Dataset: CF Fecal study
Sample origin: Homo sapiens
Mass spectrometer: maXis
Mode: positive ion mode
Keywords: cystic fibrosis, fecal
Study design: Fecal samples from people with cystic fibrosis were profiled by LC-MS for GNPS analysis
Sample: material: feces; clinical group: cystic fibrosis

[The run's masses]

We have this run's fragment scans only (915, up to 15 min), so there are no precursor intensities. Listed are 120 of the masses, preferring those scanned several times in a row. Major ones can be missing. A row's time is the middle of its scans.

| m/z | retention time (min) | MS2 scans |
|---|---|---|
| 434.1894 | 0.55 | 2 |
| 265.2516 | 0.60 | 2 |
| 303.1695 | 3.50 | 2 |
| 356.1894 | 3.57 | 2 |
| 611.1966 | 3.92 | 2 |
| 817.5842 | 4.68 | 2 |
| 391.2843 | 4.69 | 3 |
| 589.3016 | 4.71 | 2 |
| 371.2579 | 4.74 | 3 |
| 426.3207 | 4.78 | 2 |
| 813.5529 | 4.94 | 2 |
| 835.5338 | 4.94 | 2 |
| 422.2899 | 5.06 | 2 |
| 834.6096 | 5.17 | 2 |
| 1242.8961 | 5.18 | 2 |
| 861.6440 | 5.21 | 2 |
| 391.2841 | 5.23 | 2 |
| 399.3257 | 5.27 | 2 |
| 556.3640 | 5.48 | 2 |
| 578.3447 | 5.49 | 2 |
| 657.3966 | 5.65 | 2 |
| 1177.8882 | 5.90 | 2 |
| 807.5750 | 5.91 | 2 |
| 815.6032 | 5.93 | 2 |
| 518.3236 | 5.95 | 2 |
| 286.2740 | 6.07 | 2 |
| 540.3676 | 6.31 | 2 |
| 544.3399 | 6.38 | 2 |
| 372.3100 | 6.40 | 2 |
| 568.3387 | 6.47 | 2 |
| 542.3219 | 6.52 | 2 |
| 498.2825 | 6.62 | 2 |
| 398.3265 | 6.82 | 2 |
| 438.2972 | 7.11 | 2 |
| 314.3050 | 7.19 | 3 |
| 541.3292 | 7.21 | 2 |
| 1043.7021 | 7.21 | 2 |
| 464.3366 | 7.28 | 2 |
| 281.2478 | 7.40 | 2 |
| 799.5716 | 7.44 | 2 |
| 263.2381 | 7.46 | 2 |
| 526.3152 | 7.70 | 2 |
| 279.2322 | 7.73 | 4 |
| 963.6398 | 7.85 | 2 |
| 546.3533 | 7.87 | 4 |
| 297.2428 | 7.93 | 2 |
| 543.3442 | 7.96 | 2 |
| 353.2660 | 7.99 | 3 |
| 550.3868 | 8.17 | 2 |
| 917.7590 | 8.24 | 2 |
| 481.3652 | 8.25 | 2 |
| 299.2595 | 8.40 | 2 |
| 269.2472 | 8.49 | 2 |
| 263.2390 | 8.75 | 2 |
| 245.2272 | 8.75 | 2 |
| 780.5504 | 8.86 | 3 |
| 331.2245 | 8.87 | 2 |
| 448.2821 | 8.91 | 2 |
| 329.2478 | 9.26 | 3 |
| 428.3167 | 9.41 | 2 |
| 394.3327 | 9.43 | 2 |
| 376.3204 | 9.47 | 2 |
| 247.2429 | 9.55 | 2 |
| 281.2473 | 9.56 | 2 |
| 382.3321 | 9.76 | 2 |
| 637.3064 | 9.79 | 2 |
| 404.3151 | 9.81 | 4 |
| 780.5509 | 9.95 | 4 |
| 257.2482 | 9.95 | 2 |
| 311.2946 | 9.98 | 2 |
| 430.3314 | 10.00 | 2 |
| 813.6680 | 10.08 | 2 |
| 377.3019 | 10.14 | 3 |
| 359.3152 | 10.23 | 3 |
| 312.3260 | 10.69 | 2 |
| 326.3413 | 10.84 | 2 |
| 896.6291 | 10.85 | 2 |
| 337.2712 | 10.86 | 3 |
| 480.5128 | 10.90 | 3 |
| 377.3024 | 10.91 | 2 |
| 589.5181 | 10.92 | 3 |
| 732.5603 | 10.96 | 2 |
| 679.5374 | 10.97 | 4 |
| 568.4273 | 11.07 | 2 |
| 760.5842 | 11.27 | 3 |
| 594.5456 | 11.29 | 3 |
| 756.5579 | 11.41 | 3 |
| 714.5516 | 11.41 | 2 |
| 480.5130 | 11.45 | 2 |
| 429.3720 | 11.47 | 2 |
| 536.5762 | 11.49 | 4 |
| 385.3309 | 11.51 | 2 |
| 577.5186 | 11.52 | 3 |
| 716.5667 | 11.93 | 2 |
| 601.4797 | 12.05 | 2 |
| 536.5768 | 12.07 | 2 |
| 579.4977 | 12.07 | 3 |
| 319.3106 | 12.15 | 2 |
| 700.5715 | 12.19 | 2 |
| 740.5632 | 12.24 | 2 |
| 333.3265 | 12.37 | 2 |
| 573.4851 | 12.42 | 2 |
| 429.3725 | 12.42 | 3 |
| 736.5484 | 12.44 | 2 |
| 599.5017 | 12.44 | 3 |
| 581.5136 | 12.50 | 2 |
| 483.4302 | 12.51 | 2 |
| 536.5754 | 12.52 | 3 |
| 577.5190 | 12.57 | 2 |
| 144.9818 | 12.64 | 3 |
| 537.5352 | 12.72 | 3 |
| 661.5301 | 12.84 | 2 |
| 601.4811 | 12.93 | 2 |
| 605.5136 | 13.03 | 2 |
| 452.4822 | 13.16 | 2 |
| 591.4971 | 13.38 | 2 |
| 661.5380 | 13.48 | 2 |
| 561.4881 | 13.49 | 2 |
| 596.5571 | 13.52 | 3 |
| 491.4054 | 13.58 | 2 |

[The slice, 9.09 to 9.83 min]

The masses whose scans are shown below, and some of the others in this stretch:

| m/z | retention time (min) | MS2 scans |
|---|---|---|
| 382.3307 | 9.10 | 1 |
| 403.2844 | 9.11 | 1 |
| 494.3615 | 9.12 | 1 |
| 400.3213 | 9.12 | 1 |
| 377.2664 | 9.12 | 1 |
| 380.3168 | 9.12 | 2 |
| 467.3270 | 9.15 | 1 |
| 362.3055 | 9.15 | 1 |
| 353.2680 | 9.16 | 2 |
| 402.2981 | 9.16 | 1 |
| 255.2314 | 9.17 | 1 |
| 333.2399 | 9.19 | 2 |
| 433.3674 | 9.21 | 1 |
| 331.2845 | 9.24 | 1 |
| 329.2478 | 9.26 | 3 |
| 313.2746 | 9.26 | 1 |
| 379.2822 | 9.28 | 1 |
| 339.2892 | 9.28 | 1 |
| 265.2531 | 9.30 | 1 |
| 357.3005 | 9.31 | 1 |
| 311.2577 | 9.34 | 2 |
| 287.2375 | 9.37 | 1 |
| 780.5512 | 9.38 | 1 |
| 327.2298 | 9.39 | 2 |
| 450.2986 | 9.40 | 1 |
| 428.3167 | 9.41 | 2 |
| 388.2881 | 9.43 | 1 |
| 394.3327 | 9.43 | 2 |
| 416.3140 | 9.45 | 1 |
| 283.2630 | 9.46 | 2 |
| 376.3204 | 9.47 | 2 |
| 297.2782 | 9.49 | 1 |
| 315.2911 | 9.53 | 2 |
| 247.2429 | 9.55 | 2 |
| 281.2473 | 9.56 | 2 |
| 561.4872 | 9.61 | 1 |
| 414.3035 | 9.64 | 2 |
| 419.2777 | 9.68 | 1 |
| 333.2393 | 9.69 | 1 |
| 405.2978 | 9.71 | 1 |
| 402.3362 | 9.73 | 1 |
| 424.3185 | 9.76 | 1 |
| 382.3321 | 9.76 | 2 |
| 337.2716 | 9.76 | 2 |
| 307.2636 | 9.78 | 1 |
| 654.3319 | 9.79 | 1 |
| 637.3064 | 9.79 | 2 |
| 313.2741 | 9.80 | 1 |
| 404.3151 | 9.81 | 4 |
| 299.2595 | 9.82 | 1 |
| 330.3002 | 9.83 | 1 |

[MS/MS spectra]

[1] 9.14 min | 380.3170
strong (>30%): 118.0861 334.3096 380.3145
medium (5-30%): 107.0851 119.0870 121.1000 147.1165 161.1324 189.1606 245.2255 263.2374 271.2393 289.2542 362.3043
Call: Likely the lipid FA 18:2 amide of norvaline (C23H41NO3, [M+H]+). (p = 0.74).
Peaks:
- 380.3145 precursor
- 362.3043 C23H40NO2+ (loss of H2O)
- 334.3096 C22H40NO+ (loss of CH2O2)
- 263.2374 C18H31O+
- 245.2255 C18H29+
- 161.1324 C12H17+
- 147.1165 C11H15+
- 118.0861 C5H12NO2+
- 107.0851 C8H11+

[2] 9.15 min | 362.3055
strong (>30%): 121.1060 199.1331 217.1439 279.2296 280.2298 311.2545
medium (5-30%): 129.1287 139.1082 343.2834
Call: The ion is C23H40NO2+. This ion alone may not settle the call. Much of the strong signal is not assigned to this ion.

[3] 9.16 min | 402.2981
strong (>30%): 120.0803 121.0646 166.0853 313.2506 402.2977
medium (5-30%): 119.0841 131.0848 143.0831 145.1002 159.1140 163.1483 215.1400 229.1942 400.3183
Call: Appears at about the same time as scan 1, and the two masses fit one molecule, C23H41NO3, as [M+H]+ there and [M+Na]+ here. Without that clue: Ion C25H40NO3+, likely [M+H]+ of C25H39NO3; structure open. This scan alone may not settle the call. (p = 0.70).
Peaks:
- 402.2977 precursor
- 313.2506 C22H33O+ (loss of C3H7NO2)
- 229.1942 C17H25+
- 166.0853 C9H12NO2+
- 163.1483 C12H19+
- 145.1002 C11H13+
- 131.0848 C10H11+
- 121.0646 C8H9O+
- 120.0803 C8H10N+

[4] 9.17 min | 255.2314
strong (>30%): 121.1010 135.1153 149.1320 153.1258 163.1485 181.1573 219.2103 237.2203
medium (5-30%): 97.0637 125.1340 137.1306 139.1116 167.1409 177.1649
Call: The ion is C16H31O2+. This scan alone may not settle the call.

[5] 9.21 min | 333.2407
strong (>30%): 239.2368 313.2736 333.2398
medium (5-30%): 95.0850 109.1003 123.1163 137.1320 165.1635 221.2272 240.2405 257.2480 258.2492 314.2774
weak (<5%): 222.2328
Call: The ion is C19H34NaO3+. This ion alone may not settle the call.

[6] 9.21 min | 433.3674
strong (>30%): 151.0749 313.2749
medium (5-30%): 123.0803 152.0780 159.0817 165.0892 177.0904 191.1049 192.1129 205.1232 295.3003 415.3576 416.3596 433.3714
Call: Ion C28H49O3+, likely [M+H]+ of C28H48O3; structure open. (p = 0.76). Class: Prenol lipids.
Ranked candidates for C28H48O3 [M+H]+:
- 0.18 13'-Hydroxy-gamma-tocopherol, Cc1c(O)cc2c(c1C)OC(C)(CCCC(C)CCCC(C)CCCC(C)CO)CC2
- 0.08 Cc1cc(O)c(C)c2c1OC(C)(CCCC(C)CCCC(C)CCCC(C)CO)CC2 (in silico)
- 0.06 CC1=C(C)C2(O)OC(C)(CCCC(C)CCCC(C)CCCC(C)C)CCC2=CC1=O
- 0.04 gamma-tocopherylquinone, CC1=C(C)C(=O)C(CCC(C)(O)CCCC(C)CCCC(C)CCCC(C)C)=CC1=O
- 0.64 something else
Peaks:
- 433.3714 precursor
- 415.3576 C28H47O2+ (loss of H2O)
- 313.2749 C19H37O3+
- 295.3003 C20H39O+
- 205.1232 C13H17O2+
- 177.0904 C11H13O2+
- 151.0749 C9H11O2+
- 123.0803 C8H11O+

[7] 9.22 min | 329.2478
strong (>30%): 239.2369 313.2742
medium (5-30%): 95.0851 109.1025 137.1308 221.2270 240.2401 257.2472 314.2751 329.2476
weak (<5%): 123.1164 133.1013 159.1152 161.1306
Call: The ion is C22H33O2+. This scan alone may not settle the call. Much of the strong signal is not assigned to this ion.

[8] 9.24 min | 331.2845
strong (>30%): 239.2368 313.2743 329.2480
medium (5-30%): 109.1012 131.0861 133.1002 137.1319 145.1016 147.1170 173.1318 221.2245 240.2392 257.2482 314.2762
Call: Tentatively the lipid MG 16:0 (C19H38O4, [M+H]+). (p = 0.64).
Peaks:
- 313.2743 C19H37O3+ (loss of H2O)
- 257.2482 C16H33O2+ (loss of C3H6O2)
- 239.2368 C16H31O+ (loss of C3H8O3)
- 173.1318 C13H17+
- 147.1170 C11H15+
- 145.1016 C11H13+
- 137.1319 C10H17+
- 133.1002 C10H13+
- 131.0861 C10H11+
- 109.1012 C8H13+

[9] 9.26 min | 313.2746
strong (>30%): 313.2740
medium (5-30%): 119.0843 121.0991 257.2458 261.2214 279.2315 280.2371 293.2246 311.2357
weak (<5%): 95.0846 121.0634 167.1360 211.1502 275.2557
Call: Comes out with scan 8, and together they fit one molecule, C19H38O4, as [M+H]+ there and [M+H-H2O]+ here. So this ion is probably C19H37O3+.

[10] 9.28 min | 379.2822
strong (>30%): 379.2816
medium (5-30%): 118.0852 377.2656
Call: Ion formula probably C21H40NaO4+. This ion alone may not settle the call.

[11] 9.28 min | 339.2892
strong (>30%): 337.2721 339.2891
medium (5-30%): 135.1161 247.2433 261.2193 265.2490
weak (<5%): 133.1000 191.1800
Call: Ion formula probably C21H39O3+.

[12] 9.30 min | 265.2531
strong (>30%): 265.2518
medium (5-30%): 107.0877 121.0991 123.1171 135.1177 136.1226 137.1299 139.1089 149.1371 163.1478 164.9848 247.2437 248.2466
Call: The ion is C18H33O+. Possibly formed in the source.

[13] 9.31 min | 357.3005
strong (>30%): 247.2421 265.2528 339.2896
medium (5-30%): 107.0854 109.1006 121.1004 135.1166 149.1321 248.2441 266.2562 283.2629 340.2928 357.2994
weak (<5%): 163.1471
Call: MG 18:1, C21H40O4, [M+H]+ (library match).
Peaks:
- 357.2994 precursor
- 339.2896 C21H39O3+ (loss of H2O)
- 283.2629 C18H35O2+ (loss of C3H6O2)
- 265.2528 C18H33O+ (loss of C3H8O3)
- 247.2421 C18H31+
- 163.1471 C12H19+
- 149.1321 C11H17+
- 135.1166 C10H15+
- 121.1004 C9H13+
- 109.1006 C8H13+
- 107.0854 C8H11+

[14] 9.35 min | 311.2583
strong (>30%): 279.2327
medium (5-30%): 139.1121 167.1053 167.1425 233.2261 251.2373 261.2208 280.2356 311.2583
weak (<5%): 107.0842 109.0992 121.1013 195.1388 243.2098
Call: Tentatively the lipid FA 18:2;O methyl ester (C19H34O3, [M+H]+). (p = 0.56).
Peaks:
- 311.2583 precursor
- 279.2327 C18H31O2+ (loss of CH4O)
- 261.2208 C18H29O+
- 251.2373 C17H31O+ (loss of C2H4O2)
- 243.2098 C18H27+
- 233.2261 C17H29+ (loss of C2H6O3)
- 167.1425 C11H19O+
- 139.1121 C9H15O+
- 121.1013 C9H13+

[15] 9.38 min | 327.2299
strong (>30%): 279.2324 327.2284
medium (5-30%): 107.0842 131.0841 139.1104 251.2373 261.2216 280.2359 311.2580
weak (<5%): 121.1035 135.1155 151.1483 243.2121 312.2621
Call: Ion formula probably C20H32NaO2+. This scan alone may not settle the call. (p = 0.88).
Ranked candidates for C20H32O2 [M+Na]+:
- 0.23 Copalic acid, C=C1CCC2C(C)(C)CCCC2(C)C1CCC(C)=CC(=O)O
- 0.77 something else
Peaks:
- 327.2284 precursor
- 279.2324 C18H31O2+ (loss of C2HNa)
- 261.2216 C18H29O+ (loss of C2H3NaO)
- 251.2373 C17H31O+ (loss of C3HNaO)
- 151.1483 C11H19+

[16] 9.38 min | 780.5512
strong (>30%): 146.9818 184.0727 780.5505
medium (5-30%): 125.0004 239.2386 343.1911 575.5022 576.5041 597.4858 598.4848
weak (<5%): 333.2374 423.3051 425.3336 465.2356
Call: Ion formula probably C42H80NNaO8P+. (p = 0.62). Class: Glycerophospholipids.
Peaks:
- 780.5505 precursor
- 465.2356 C23H39NaO6P+
- 343.1911 C21H27O4+
- 146.9818 C2H5NaO4P+

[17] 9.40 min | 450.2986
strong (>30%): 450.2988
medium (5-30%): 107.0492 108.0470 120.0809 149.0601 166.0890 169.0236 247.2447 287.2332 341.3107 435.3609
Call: Tentatively the lipid FA 18:2 amide of phenylalanine (C27H41NO3, [M+Na]+). This ion alone may not settle the call. (p = 0.64).
Peaks:
- 450.2988 precursor
- 287.2332 C18H32NaO+
- 149.0601 C9H9O2+
- 120.0809 C8H10N+
- 107.0492 C7H7O+

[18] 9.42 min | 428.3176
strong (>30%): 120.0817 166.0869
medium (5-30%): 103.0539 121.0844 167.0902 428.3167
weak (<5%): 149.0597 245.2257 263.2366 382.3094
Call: Elutes with scan 17, and together they fit one molecule, C27H41NO3, as [M+Na]+ there and [M+H]+ here. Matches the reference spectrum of FA 18:2 amide of phenylalanine: C27H41NO3, ion [M+H]+. Belongs to N-acyl amide.
Peaks:
- 428.3167 precursor
- 263.2366 C18H31O+
- 166.0869 C9H12NO2+
- 149.0597 C9H9O2+
- 103.0539 C8H7+

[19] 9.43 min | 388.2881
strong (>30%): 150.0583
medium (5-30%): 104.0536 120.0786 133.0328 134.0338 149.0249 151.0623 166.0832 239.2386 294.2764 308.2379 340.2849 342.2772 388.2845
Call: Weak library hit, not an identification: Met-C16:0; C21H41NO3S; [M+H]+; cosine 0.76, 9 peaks. Formula candidates: C21H42NO3S+ 0.25. Neutral losses: CH4S to 340.2849.

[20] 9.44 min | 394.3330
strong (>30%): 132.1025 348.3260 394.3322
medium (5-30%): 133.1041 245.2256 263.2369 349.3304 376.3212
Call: Likely the lipid FA 18:2 amide of leucine (C24H43NO3, [M+H]+). (p = 0.72).
Peaks:
- 394.3322 precursor
- 376.3212 C24H42NO2+ (loss of H2O)
- 348.3260 C23H42NO+ (loss of CH2O2)
- 263.2369 C18H31O+
- 245.2256 C18H29+
- 132.1025 C6H14NO2+

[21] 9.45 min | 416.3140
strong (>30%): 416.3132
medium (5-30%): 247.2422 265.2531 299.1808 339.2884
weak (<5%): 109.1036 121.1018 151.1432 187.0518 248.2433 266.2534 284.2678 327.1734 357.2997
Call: Appears at about the same time as scan 20, and the two masses fit one molecule, C24H43NO3, as [M+H]+ there and [M+Na]+ here. From this scan alone: Ion formula probably C26H42NO3+. This scan alone may not settle the call. (p = 0.75).
Peaks:
- 416.3132 precursor
- 339.2884 C21H39O3+ (loss of C5H3N)
- 265.2531 C18H33O+
- 247.2422 C18H31+
- 121.1018 C9H13+

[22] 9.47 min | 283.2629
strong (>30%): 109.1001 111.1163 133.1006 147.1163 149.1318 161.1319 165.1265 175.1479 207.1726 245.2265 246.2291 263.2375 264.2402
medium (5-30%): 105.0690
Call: The ion is C18H35O2+.

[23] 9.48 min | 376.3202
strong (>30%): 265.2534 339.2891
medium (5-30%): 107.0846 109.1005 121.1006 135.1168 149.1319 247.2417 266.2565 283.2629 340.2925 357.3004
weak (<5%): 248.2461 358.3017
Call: Ion formula probably C24H42NO2+. This scan alone may not settle the call. (p = 0.86).
Ranked candidates for C24H41NO2 [M+H]+:
- 0.14 N-[2-(4-hydroxyphenyl)ethyl]hexadecanamide, CCCCCCCCCCCCCCCC(=O)NCCc1ccc(O)cc1
- 0.05 CCCCCCCCCCCCCCCC(=O)NCCc1cccc(O)c1 (in silico)
- 0.03 N-[(4-methoxyphenyl)methyl]hexadecanamide, CCCCCCCCCCCCCCCC(=O)NCc1ccc(OC)cc1
- 0.78 something else
Peaks:
- 357.3004 C24H39NO+•
- 283.2629 C18H35O2+ (loss of C6H7N)
- 265.2534 C18H33O+
- 247.2417 C18H31+
- 149.1319 C11H17+
- 135.1168 C10H15+
- 121.1006 C9H13+
- 109.1005 C8H13+
- 107.0846 C8H11+

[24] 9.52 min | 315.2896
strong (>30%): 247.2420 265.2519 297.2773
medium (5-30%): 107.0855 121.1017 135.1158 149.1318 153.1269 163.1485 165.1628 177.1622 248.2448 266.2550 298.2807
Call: Ion C19H39O3+, likely [M+H]+ of C19H38O3; structure open. (p = 0.99). Class: Fatty Acyls.
Ranked candidates for C19H38O3 [M+H]+:
- 0.15 methyl 10-hydroxyoctadecanoate, CCCCCCCCC(O)CCCCCCCCC(=O)OC
- 0.11 methyl 11-hydroxyoctadecanoate, CCCCCCCC(O)CCCCCCCCCC(=O)OC
- 0.09 Methyl 12-hydroxyoctadecanoate, CCCCCCC(O)CCCCCCCCCCC(=O)OC
- 0.09 methyl 13-hydroxyoctadecanoate, CCCCCC(O)CCCCCCCCCCCC(=O)OC
- 0.09 methyl (9R)-9-hydroxyoctadecanoate, CCCCCCCCCC(O)CCCCCCCC(=O)OC
- 0.47 something else
Peaks:
- 297.2773 C19H37O2+ (loss of H2O)
- 265.2519 C18H33O+
- 247.2420 C18H31+
- 165.1628 C12H21+
- 163.1485 C12H19+
- 153.1269 C10H17O+
- 149.1318 C11H17+
- 135.1158 C10H15+
- 121.1017 C9H13+
- 107.0855 C8H11+

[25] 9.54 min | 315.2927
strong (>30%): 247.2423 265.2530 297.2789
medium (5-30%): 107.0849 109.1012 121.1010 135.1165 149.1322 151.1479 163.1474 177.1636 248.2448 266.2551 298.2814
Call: By mass alone: 109.1012 C8H13+, 107.0849 C8H11+.

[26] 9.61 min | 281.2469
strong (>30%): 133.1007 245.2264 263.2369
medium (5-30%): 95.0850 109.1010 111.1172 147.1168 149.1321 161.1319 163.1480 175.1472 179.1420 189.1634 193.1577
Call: Ion C18H33O2+, likely [M+H]+ of C18H32O2; structure open. (p = 0.80).
Peaks:
- 263.2369 C18H31O+ (loss of H2O)
- 245.2264 C18H29+ (loss of 2 H2O)
- 193.1577 C13H21O+ (loss of C5H12O)
- 179.1420 C12H19O+
- 163.1480 C12H19+
- 149.1321 C11H17+
- 147.1168 C11H15+
- 133.1007 C10H13+
- 111.1172 C8H15+
- 109.1010 C8H13+
- 95.0850 C7H11+

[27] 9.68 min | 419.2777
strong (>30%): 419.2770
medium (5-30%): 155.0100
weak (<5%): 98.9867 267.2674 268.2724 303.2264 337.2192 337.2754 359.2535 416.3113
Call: Ion formula probably C23H40NaO5+.
Peaks:
- 419.2770 precursor
- 359.2535 C21H36NaO3+ (loss of C2H4O2)
- 267.2674 C18H35O+

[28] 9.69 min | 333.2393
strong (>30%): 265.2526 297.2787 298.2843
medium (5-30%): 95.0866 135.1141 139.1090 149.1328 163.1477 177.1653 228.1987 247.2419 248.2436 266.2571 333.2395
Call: By mass alone: 163.1477 C12H19+, 149.1328 C11H17+.

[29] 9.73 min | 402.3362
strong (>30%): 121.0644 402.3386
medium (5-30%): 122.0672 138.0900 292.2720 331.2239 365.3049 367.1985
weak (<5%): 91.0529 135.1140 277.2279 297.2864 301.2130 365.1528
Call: Ion formula probably C26H44NO2+. This scan alone may not settle the call. (p = 0.88).
Peaks:
- 402.3386 precursor
- 121.0644 C8H9O+

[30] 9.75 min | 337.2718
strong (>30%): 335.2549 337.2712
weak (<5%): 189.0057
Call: Ion formula probably C21H37O3+. This scan alone may not settle the call.

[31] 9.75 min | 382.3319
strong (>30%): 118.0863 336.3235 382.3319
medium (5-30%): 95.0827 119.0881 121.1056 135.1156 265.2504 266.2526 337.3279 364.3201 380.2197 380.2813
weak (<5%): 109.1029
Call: Likely the lipid FA 18:1 amide of valine (C23H43NO3, [M+H]+). This scan alone may not settle the call. (p = 0.70).
Peaks:
- 382.3319 precursor
- 364.3201 C23H42NO2+ (loss of H2O)
- 118.0863 C5H12NO2+

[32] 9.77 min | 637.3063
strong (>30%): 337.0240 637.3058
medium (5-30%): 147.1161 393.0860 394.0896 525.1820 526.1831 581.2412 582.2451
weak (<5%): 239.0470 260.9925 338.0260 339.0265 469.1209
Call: Ion formula probably C33H51O8P2+. (p = 0.58).
Ranked candidates for C33H50O8P2 [M+H]+:
- 0.47 CC(C)(C)c1ccc(OP2(=O)OCC3(CO2)COP(=O)(Oc2ccc(C(C)(C)C)cc2C(C)(C)C)OC3)c(C(C)(C)C)c1
- 0.53 something else
Peaks:
- 637.3058 precursor
- 581.2412 C29H43O8P2+ (loss of C4H8)
- 525.1820 C25H35O8P2+
- 393.0860 C15H23O8P2+
- 260.9925 C5H11O8P2+
- 239.0470 C11H12O4P+
- 147.1161 C11H15+

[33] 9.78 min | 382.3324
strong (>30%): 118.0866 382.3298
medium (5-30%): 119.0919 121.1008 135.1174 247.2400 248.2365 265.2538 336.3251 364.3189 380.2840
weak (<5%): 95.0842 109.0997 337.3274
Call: Tentatively the lipid FA 18:1 amide of norvaline (C23H43NO3, [M+H]+). (p = 0.61).
Peaks:
- 382.3298 precursor
- 364.3189 C23H42NO2+ (loss of H2O)
- 336.3251 C22H42NO+ (loss of CH2O2)
- 248.2365 C17H30N+
- 135.1174 C10H15+
- 121.1008 C9H13+
- 118.0866 C5H12NO2+

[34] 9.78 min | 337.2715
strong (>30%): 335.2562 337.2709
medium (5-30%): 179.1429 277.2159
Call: Ion formula probably C19H38NaO3+. This scan alone may not settle the call.

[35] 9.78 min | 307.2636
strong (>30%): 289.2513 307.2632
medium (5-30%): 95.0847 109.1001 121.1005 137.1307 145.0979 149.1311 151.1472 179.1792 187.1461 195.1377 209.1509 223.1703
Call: The ion is C20H35O2+.

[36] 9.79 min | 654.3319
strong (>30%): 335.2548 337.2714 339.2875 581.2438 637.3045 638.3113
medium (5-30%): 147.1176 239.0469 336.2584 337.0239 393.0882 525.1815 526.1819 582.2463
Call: Ion formula probably C33H54NO8P2+. (p = 0.66).
Peaks:
- 638.3113 C33H52O8P2+•
- 637.3045 C33H51O8P2+ (loss of NH3)
- 581.2438 C29H43O8P2+ (loss of C4H11N)
- 525.1815 C25H35O8P2+
- 393.0882 C18H21NO5P2+•
- 339.2875 C21H39O3+
- 337.2714 C21H37O3+
- 239.0469 C11H12O4P+
- 147.1176 C11H15+

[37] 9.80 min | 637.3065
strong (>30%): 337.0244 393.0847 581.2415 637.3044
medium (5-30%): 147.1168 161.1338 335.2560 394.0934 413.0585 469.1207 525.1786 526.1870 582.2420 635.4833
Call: Ion formula probably C33H51O8P2+. (p = 0.58).
Ranked candidates for C33H50O8P2 [M+H]+:
- 0.47 CC(C)(C)c1ccc(OP2(=O)OCC3(CO2)COP(=O)(Oc2ccc(C(C)(C)C)cc2C(C)(C)C)OC3)c(C(C)(C)C)c1
- 0.53 something else
Peaks:
- 637.3044 precursor
- 581.2415 C29H43O8P2+ (loss of C4H8)
- 526.1870 C25H36O8P2+•
- 525.1786 C25H35O8P2+
- 394.0934 C15H24O8P2+•
- 393.0847 C15H23O8P2+
- 335.2560 C21H35O3+
- 147.1168 C11H15+

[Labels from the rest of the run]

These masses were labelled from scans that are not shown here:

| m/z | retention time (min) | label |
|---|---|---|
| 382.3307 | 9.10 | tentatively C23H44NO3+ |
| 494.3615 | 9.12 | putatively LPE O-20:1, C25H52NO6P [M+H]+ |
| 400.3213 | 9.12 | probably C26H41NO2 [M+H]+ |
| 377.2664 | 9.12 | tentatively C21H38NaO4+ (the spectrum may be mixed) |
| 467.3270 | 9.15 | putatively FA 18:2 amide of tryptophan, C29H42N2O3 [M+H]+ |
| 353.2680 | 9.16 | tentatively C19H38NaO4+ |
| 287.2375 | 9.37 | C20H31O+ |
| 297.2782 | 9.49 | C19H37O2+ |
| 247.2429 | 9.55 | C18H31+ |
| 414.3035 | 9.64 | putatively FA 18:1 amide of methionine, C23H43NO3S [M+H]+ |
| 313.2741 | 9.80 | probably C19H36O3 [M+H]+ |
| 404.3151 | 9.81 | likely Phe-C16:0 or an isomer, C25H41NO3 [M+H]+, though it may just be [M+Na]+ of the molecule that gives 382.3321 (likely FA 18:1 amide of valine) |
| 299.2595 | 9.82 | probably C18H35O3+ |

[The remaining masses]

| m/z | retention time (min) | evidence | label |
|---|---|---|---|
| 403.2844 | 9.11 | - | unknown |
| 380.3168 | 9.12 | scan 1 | likely FA 18:2 amide of norvaline, C23H41NO3 [M+H]+ |
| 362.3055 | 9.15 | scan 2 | probably C23H40NO2+ (the spectrum may be mixed) |
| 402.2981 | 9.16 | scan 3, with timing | probably C25H39NO3 [M+H]+, though it may just be [M+Na]+ of the molecule that gives 380.3168 (likely FA 18:2 amide of norvaline) |
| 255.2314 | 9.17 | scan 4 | probably C16H31O2+ |
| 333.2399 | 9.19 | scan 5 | probably C19H34NaO3+ |
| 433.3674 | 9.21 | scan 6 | probably C28H48O3 [M+H]+ |
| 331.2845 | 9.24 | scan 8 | tentatively MG 16:0, C19H38O4 [M+H]+ |
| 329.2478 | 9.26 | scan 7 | probably C22H33O2+ (the spectrum may be mixed) |
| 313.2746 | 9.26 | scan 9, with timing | probably [M+H-H2O]+ of the molecule that gives 331.2845 (tentatively MG 16:0) |
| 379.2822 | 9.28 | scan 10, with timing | probably [M+Na]+ of the molecule that gives 357.3005 (putatively MG 18:1) |
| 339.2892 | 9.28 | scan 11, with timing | probably [M+H-H2O]+ of the molecule that gives 357.3005 (putatively MG 18:1) |
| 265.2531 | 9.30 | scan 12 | probably C18H33O+ |
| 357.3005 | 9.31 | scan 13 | putatively MG 18:1, C21H40O4 [M+H]+ |
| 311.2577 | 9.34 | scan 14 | tentatively FA 18:2;O methyl ester, C19H34O3 [M+H]+ |
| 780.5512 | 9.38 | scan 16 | tentatively C42H80NNaO8P+ |
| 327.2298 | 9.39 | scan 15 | tentatively C20H32NaO2+ |
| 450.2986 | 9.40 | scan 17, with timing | probably [M+Na]+ of the molecule that gives 428.3167 (putatively FA 18:2 amide of phenylalanine) |
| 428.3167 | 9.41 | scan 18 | putatively FA 18:2 amide of phenylalanine, C27H41NO3 [M+H]+ |
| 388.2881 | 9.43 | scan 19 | unknown |
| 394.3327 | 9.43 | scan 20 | likely FA 18:2 amide of leucine, C24H43NO3 [M+H]+ |
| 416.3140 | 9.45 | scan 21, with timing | tentatively C26H42NO3+, though it may just be [M+Na]+ of the molecule that gives 394.3327 (likely FA 18:2 amide of leucine) |
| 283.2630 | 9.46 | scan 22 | probably C18H35O2+ |
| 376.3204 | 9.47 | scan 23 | tentatively C24H42NO2+ |
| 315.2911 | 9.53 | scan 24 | probably C19H38O3 [M+H]+ |
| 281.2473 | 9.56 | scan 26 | probably C18H32O2 [M+H]+ |
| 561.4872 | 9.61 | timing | probably [2M+H]+ of the molecule that gives 281.2473 (C18H32O2) |
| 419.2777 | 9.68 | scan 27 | tentatively C23H40NaO5+ |
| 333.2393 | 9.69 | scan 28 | unknown |
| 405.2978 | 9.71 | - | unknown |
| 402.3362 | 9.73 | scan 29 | tentatively C26H44NO2+ |
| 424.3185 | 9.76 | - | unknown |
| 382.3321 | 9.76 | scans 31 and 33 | likely FA 18:1 amide of valine, C23H43NO3 [M+H]+ |
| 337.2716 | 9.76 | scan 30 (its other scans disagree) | tentatively C21H37O3+ |
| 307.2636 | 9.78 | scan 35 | probably C20H35O2+ |
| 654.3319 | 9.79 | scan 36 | tentatively C33H54NO8P2+ |
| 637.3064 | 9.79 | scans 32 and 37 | tentatively C33H51O8P2+ |
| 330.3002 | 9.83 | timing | probably [M+NH4]+ of the molecule that gives 313.2741 (C19H36O3) |

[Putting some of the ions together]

- At 9.24 min, 2 masses probably come from one molecule, tentatively MG 16:0 (C19H38O4): 331.2845 [M+H]+ and 313.2746 [M+H-H2O]+.
- At 9.31 min, 3 masses probably come from one molecule, putatively MG 18:1 (C21H40O4): 357.3005 [M+H]+, 379.2822 [M+Na]+ and 339.2892 [M+H-H2O]+.
- At 9.41 min, 2 masses probably come from one molecule, putatively FA 18:2 amide of phenylalanine (C27H41NO3): 428.3167 [M+H]+ and 450.2986 [M+Na]+.
- At 9.56 min, 2 masses probably come from one molecule, C18H32O2: 281.2473 [M+H]+ and 561.4872 [2M+H]+.
- At 9.80 min, 2 masses probably come from one molecule, C19H36O3: 313.2741 [M+H]+ and 330.3002 [M+NH4]+.